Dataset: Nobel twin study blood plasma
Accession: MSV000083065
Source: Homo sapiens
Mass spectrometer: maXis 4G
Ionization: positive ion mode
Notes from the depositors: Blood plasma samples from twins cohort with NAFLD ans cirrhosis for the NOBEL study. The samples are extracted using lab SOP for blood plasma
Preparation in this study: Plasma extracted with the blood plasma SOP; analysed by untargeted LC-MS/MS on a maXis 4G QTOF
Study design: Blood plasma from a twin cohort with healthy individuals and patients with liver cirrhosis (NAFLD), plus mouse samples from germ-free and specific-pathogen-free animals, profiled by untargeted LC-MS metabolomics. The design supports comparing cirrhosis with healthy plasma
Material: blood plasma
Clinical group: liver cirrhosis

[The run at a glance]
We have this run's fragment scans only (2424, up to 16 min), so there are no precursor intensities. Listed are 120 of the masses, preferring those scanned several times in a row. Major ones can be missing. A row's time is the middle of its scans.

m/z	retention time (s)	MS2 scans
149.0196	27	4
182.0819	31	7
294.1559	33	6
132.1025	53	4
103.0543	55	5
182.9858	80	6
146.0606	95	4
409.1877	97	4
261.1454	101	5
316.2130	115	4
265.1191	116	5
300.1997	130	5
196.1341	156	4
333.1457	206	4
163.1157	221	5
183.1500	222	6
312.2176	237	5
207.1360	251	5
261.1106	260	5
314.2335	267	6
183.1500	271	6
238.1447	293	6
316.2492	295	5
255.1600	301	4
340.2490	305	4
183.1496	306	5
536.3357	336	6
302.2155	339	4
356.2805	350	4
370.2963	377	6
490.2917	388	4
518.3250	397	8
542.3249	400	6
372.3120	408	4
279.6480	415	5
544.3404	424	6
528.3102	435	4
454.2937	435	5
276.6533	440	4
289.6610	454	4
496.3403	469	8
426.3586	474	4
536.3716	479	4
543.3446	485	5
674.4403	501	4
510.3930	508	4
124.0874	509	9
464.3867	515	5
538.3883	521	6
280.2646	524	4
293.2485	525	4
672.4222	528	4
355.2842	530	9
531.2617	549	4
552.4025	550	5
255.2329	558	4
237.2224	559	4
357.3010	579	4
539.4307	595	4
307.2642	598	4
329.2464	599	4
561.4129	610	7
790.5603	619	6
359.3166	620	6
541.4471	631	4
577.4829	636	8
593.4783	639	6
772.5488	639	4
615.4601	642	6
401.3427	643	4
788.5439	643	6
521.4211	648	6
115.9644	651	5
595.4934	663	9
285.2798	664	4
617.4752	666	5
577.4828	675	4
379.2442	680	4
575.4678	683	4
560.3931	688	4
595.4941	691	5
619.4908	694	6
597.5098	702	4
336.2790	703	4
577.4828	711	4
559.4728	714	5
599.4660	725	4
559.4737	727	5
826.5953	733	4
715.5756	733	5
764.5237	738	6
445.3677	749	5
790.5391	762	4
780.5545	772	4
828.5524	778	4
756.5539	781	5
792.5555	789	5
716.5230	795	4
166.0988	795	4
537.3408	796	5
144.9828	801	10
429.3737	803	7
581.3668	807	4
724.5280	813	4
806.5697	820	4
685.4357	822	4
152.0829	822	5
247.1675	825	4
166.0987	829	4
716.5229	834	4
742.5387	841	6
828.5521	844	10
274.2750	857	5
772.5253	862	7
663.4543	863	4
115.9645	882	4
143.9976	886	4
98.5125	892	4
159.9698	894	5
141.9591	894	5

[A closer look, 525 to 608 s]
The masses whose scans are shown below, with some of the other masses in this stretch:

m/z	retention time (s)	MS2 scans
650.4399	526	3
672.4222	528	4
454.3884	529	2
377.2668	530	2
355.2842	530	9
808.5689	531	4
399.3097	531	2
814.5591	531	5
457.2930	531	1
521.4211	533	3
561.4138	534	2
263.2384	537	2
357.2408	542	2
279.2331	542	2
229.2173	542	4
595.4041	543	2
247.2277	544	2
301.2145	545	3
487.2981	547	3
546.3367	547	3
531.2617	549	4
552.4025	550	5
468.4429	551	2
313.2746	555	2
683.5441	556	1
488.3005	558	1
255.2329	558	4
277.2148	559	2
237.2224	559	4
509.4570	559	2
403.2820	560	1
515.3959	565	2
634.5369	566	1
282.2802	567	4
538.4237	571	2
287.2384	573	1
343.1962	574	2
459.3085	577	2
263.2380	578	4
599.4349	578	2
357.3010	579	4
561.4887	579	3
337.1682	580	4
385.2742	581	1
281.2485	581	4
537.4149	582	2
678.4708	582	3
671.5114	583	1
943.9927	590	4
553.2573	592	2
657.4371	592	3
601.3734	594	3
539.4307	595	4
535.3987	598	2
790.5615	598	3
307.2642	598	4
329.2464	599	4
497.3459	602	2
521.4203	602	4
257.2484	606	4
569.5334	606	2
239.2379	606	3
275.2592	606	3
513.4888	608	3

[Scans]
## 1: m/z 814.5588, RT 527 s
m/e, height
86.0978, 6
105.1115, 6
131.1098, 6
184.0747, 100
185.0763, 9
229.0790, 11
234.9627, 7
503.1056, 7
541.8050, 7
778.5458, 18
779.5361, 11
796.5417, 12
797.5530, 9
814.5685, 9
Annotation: Ion formula probably C44H81NO10P+. (p = 0.80). Likely class: Glycerophospholipids.
Fragment ions:
- 184.0747: C5H15NO4P+
- 814.5685: C44H81NO10P+ precursor

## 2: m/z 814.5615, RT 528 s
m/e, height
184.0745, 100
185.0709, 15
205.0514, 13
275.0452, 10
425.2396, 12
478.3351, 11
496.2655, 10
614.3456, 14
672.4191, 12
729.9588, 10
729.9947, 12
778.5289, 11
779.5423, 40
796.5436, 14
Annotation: Likely the lipid PC 36:4;O2 (C44H80NO10P, [M+H]+). (p = 0.74).
Fragment ions:
- 184.0745: C5H15NO4P+
- 496.2655: C22H43NO9P+
- 614.3456: C31H53NO9P+

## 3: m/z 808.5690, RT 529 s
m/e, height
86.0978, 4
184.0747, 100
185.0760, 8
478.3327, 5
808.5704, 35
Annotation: Ion formula probably C42H83NO11P+. (p = 0.66). Likely class: Glycerophospholipids.
Possible structures (probability):
- CCCCCCCCCCCCCCCC(=O)OCC(COP(=O)([O-])OCC[N+](C)(C)C)OC(=O)CCCCCCCC1OOC(CCCCCCCC)O1 as [M+H]+ 0.43
- CCCCCCCCCCCCCCCC(=O)OCC(COP(=O)(O)OCC[N+](C)(C)C)OC(=O)CCCCCCCC1OOOC1CCCCCCCC as [M]+ 0.09
- not listed 0.48
Fragment ions:
- 184.0747: C5H15NO4P+
- 478.3327: C24H49NO6P+
- 808.5704: C42H83NO11P+ precursor

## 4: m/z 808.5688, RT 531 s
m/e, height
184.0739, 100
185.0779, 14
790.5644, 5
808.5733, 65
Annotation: Ion formula probably C42H83NO11P+. (p = 0.61).
Possible structures for C42H82NO11P [M+H]+ (probability):
- CCCCCCCCCCCCCCCC(=O)OCC(COP(=O)([O-])OCC[N+](C)(C)C)OC(=O)CCCCCCCC1OOC(CCCCCCCC)O1 0.19
- not listed 0.81
Fragment ions:
- 184.0739: C5H15NO4P+
- 790.5644: C42H81NO10P+ loss of H2O
- 808.5733: C42H83NO11P+ precursor

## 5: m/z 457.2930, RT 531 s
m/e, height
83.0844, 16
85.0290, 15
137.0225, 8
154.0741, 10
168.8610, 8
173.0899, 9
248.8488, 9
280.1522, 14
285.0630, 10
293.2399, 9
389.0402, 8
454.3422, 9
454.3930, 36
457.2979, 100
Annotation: Small ions: 85.0290 C4H5O2+. No confident formula. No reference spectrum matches.

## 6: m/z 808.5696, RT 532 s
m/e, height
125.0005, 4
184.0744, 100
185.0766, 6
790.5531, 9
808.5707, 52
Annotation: Likely formula C42H82NO11P ([M+H]+, ion C42H83NO11P+). (p = 0.82). Likely class: Glycerophospholipids.
Possible structures (probability):
- CCCCCCCCCCCCCCCC(=O)OCC(COP(=O)([O-])OCC[N+](C)(C)C)OC(=O)CCCCCCCC1OOC(CCCCCCCC)O1 as [M+H]+ 0.39
- CCCCCCCCCCCCCCCC(=O)OCC(COP(=O)(O)OCC[N+](C)(C)C)OC(=O)CCCCCCCC1OOOC1CCCCCCCC as [M]+ 0.08
- not listed 0.53
Fragment ions:
- 125.0005: C2H6O4P+
- 184.0744: C5H15NO4P+
- 808.5707: C42H83NO11P+ precursor

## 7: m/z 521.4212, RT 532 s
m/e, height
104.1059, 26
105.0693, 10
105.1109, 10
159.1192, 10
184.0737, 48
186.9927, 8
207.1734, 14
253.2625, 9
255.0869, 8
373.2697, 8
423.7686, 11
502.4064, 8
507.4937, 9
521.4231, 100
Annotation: Small ions: 105.0693 C8H9+. No confident formula. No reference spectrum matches.

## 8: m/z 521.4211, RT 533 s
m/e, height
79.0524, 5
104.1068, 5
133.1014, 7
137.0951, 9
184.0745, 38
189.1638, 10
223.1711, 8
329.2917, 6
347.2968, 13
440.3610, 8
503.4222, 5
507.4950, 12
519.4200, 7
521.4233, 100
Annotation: Small ions: 133.1014 C10H13+, 104.1068 C5H14NO+. No confident formula. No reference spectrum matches.

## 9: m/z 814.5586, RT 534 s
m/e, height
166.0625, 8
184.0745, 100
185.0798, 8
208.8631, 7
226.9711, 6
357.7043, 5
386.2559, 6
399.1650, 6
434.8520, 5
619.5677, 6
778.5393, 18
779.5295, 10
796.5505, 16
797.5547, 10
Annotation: A weak lead: PC 36:4;O2, C44H80NO10P, [M+H]+. (p = 0.64).
Fragment ions:
- 166.0625: C5H13NO3P+
- 184.0745: C5H15NO4P+
- 386.2559: C20H36NO6+
- 619.5677: C40H75O4+
- 778.5393: C44H77NO8P+ loss of 2 H2O
- 796.5505: C44H79NO9P+ loss of H2O

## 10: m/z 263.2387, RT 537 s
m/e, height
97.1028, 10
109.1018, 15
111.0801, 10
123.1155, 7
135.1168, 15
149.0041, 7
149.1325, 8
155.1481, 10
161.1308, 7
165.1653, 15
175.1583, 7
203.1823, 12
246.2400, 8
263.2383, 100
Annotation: Ion formula probably C18H31O+. Possibly formed in the source.

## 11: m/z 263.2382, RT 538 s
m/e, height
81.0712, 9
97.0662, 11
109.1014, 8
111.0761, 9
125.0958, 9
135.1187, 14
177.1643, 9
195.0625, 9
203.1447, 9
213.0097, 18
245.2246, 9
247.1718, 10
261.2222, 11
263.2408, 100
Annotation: Small ions: 109.1014 C8H13+. No confident formula. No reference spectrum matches.

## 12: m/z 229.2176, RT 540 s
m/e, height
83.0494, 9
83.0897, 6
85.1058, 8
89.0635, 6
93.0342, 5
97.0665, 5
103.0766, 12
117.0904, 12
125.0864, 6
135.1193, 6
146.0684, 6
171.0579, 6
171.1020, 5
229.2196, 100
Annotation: No confident formula. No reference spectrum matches.

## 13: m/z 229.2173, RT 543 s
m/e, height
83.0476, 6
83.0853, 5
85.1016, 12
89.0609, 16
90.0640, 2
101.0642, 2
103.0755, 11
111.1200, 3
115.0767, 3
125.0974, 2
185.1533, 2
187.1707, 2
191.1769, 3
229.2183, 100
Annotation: Likely formula C14H28O2 ([M+H]+, ion C14H29O2+). (p = 0.93). Likely class: Fatty Acyls. A better scan would help confirm this.
Possible structures for C14H28O2 [M+H]+ (probability):
- Ethyl dodecanoate, CCCCCCCCCCCC(=O)OCC 0.07
- Myristic acid, CCCCCCCCCCCCCC(=O)O 0.07
- not listed 0.86
Fragment ions:
- 83.0853: C6H11+
- 85.1016: C6H13+
- 103.0755: C5H11O2+
- 115.0767: C6H11O2+
- 125.0974: C8H13O+
- 185.1533: C11H21O2+ loss of C3H8
- 187.1707: C11H23O2+ loss of C3H6
- 229.2183: C14H29O2+ precursor

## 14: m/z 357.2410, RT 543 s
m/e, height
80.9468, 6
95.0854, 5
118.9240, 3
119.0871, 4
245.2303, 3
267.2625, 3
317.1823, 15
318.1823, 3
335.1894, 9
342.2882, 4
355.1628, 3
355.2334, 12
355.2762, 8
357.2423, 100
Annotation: Ion formula probably C21H32F3O+. A better scan would help confirm this.

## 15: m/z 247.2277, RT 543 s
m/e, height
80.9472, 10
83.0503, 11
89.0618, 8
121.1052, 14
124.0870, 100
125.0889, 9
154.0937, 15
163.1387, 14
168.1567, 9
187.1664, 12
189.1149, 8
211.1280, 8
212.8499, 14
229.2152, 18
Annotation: Ion formula probably C14H31O3+. This ion alone may not settle the call.

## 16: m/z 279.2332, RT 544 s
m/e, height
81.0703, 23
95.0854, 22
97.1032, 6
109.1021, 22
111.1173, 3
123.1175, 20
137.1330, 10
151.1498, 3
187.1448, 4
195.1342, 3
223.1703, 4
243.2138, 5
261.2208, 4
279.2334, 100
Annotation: Likely the lipid FA 18:3 (C18H30O2, [M+H]+). (p = 0.80).
Fragment ions:
- 81.0703: C6H9+
- 95.0854: C7H11+
- 109.1021: C8H13+
- 111.1173: C8H15+
- 123.1175: C9H15+
- 137.1330: C10H17+
- 223.1703: C14H23O2+ loss of C4H8
- 261.2208: C18H29O+ loss of H2O
- 279.2334: C18H31O2+ precursor

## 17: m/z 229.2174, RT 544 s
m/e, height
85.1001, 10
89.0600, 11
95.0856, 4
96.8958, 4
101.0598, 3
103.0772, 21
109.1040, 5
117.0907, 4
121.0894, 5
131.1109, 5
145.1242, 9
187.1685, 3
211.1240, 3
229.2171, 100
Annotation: Likely formula C14H28O2 ([M+H]+, ion C14H29O2+).

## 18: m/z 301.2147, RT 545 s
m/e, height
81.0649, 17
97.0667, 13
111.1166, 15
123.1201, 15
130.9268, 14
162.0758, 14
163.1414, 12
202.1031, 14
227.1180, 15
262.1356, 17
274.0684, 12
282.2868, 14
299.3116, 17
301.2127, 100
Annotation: Elutes with scan 16, and the two masses fit one molecule, C18H30O2, as [M+H]+ there and [M+Na]+ here. From this scan alone: Small ions: 111.1166 C8H15+. No confident formula. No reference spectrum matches.

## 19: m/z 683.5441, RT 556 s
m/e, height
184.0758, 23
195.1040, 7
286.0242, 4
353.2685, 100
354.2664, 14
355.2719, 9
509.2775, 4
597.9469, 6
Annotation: Ion formula probably C38H76NaO8+. This ion alone may not settle the call. (p = 0.70)

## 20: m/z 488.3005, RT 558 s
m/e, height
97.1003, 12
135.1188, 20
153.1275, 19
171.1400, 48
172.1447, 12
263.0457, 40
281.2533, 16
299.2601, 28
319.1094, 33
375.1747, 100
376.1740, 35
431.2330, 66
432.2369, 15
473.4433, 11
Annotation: Ion formula probably C29H44O4P+. The selected precursor is its M+1 isotope peak.

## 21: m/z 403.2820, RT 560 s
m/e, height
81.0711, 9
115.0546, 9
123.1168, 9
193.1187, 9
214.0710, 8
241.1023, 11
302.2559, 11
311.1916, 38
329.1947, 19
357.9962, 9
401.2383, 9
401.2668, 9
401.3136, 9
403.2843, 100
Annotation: Small ions: 123.1168 C9H15+, 115.0546 C9H7+. No confident formula. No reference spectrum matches.

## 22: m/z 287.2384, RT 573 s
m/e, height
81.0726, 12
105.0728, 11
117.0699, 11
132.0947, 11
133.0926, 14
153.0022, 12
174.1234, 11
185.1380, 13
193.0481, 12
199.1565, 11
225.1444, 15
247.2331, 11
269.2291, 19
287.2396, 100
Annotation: Ion formula C20H31O+; adduct and structure open. A better scan would help confirm this.

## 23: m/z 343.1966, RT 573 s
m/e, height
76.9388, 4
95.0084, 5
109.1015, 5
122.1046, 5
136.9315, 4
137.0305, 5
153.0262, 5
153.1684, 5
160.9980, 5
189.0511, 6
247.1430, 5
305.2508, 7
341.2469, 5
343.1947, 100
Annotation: Small ions: 109.1015 C8H13+. No confident formula. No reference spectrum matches.

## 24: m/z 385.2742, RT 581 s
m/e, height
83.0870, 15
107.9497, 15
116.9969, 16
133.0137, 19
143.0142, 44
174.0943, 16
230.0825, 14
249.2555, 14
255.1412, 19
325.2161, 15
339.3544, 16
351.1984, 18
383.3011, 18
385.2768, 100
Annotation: No confident formula. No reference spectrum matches.

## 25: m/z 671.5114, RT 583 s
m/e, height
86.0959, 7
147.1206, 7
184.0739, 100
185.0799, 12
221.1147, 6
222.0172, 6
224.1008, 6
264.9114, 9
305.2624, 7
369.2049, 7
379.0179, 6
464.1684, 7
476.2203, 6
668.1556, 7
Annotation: sphingomyelin; SM 32:3;O2; C37H71N2O6P; [M+H]+.
Fragment ions:
- 86.0959: C5H12N+
- 184.0739: C5H15NO4P+
- 222.0172: C6H9NO6P+

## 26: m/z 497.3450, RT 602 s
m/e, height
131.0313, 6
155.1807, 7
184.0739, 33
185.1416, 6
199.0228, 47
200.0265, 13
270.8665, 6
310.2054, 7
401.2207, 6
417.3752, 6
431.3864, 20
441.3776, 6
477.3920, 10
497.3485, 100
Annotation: Small ions: 155.1807 C11H23+. No confident formula. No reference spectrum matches.

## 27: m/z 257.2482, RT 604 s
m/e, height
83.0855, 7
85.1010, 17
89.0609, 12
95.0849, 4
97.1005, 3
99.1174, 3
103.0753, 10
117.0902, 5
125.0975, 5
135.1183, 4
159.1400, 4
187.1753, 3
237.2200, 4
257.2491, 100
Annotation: Ion formula C16H33O2+; adduct and structure open. (p = 1.00). Likely class: Fatty Acyls. Possibly formed in the source.
Fragment ions:
- 83.0855: C6H11+
- 85.1010: C6H13+
- 95.0849: C7H11+
- 97.1005: C7H13+
- 99.1174: C7H15+
- 103.0753: C5H11O2+
- 257.2491: C16H33O2+ precursor

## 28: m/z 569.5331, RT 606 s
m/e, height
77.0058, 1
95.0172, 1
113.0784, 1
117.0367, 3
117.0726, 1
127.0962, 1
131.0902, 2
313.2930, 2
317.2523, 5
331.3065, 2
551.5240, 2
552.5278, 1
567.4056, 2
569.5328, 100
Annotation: Precursor loses H2O to 551.5240. No confident formula. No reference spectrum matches.

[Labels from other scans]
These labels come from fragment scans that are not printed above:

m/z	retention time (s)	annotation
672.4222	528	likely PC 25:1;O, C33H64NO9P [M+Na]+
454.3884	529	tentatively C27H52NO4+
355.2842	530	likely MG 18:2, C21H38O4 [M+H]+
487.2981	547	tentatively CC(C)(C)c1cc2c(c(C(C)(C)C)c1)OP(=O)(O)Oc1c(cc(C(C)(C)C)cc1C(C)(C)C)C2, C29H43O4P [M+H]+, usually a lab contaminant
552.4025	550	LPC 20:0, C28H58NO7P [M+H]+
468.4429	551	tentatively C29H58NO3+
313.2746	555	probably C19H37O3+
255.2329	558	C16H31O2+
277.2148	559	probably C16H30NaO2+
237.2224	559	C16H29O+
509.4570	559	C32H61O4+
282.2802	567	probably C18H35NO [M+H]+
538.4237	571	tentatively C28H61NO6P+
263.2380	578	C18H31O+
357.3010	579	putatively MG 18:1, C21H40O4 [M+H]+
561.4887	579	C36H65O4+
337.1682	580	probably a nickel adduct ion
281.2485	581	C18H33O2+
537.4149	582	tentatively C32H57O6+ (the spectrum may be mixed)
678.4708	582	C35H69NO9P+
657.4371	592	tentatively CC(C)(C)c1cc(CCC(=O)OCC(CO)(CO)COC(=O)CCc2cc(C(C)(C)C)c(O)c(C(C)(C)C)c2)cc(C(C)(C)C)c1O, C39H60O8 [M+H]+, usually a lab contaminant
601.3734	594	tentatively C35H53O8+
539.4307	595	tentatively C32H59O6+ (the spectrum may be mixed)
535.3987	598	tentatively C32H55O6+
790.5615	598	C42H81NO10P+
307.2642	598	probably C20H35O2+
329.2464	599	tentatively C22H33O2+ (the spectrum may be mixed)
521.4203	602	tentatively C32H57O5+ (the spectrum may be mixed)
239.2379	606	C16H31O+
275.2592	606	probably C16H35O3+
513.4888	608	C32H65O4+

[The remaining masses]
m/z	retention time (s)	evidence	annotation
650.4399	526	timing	probably [M+H]+ of the molecule that gives 672.4222 (likely PC 25:1;O)
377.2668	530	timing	probably [M+Na]+ of the molecule that gives 355.2842 (likely MG 18:2)
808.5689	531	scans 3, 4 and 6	probably C42H82NO11P [M+H]+
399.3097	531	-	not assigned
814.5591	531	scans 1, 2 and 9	likely PC 36:4;O2, C44H80NO10P [M+H]+
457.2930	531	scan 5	not assigned
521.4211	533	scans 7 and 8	not assigned
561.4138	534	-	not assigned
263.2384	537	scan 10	tentatively C18H31O+
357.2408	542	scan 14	tentatively C21H32F3O+
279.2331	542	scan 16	likely FA 18:3, C18H30O2 [M+H]+
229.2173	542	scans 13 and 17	probably C14H28O2 [M+H]+
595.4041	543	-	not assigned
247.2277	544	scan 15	tentatively C14H31O3+
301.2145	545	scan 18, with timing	probably [M+Na]+ of the molecule that gives 279.2331 (likely FA 18:3)
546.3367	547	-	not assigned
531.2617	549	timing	probably [M+2Na-H]+ of the molecule that gives 487.2981 (C29H43O4P), usually a lab contaminant
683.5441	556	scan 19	tentatively C38H76NaO8+
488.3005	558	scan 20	perhaps an isotope peak of C29H44O4P+
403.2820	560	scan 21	not assigned
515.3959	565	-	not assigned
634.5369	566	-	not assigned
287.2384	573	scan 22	probably C20H31O+
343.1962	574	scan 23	not assigned
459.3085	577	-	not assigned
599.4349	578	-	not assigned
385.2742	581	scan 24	not assigned
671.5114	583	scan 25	SM 32:3;O2, C37H71N2O6P [M+H]+
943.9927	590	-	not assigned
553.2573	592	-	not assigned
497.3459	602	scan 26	not assigned
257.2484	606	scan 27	C16H33O2+
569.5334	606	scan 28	not assigned

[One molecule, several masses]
- At 528 s, 2 masses probably come from one molecule, likely PC 25:1;O (C33H64NO9P): 672.4222 [M+Na]+ and 650.4399 [M+H]+.
- At 530 s, 2 masses probably come from one molecule, likely MG 18:2 (C21H38O4): 355.2842 [M+H]+ and 377.2668 [M+Na]+.
- At 542 s, 2 masses probably come from one molecule, likely FA 18:3 (C18H30O2): 279.2331 [M+H]+ and 301.2145 [M+Na]+.
- At 547 s, 2 masses probably come from one molecule, tentatively CC(C)(C)c1cc2c(c(C(C)(C)C)c1)OP(=O)(O)Oc1c(cc(C(C)(C)C)cc1C(C)(C)C)C2 (C29H43O4P), usually a lab contaminant: 487.2981 [M+H]+ and 531.2617 [M+2Na-H]+.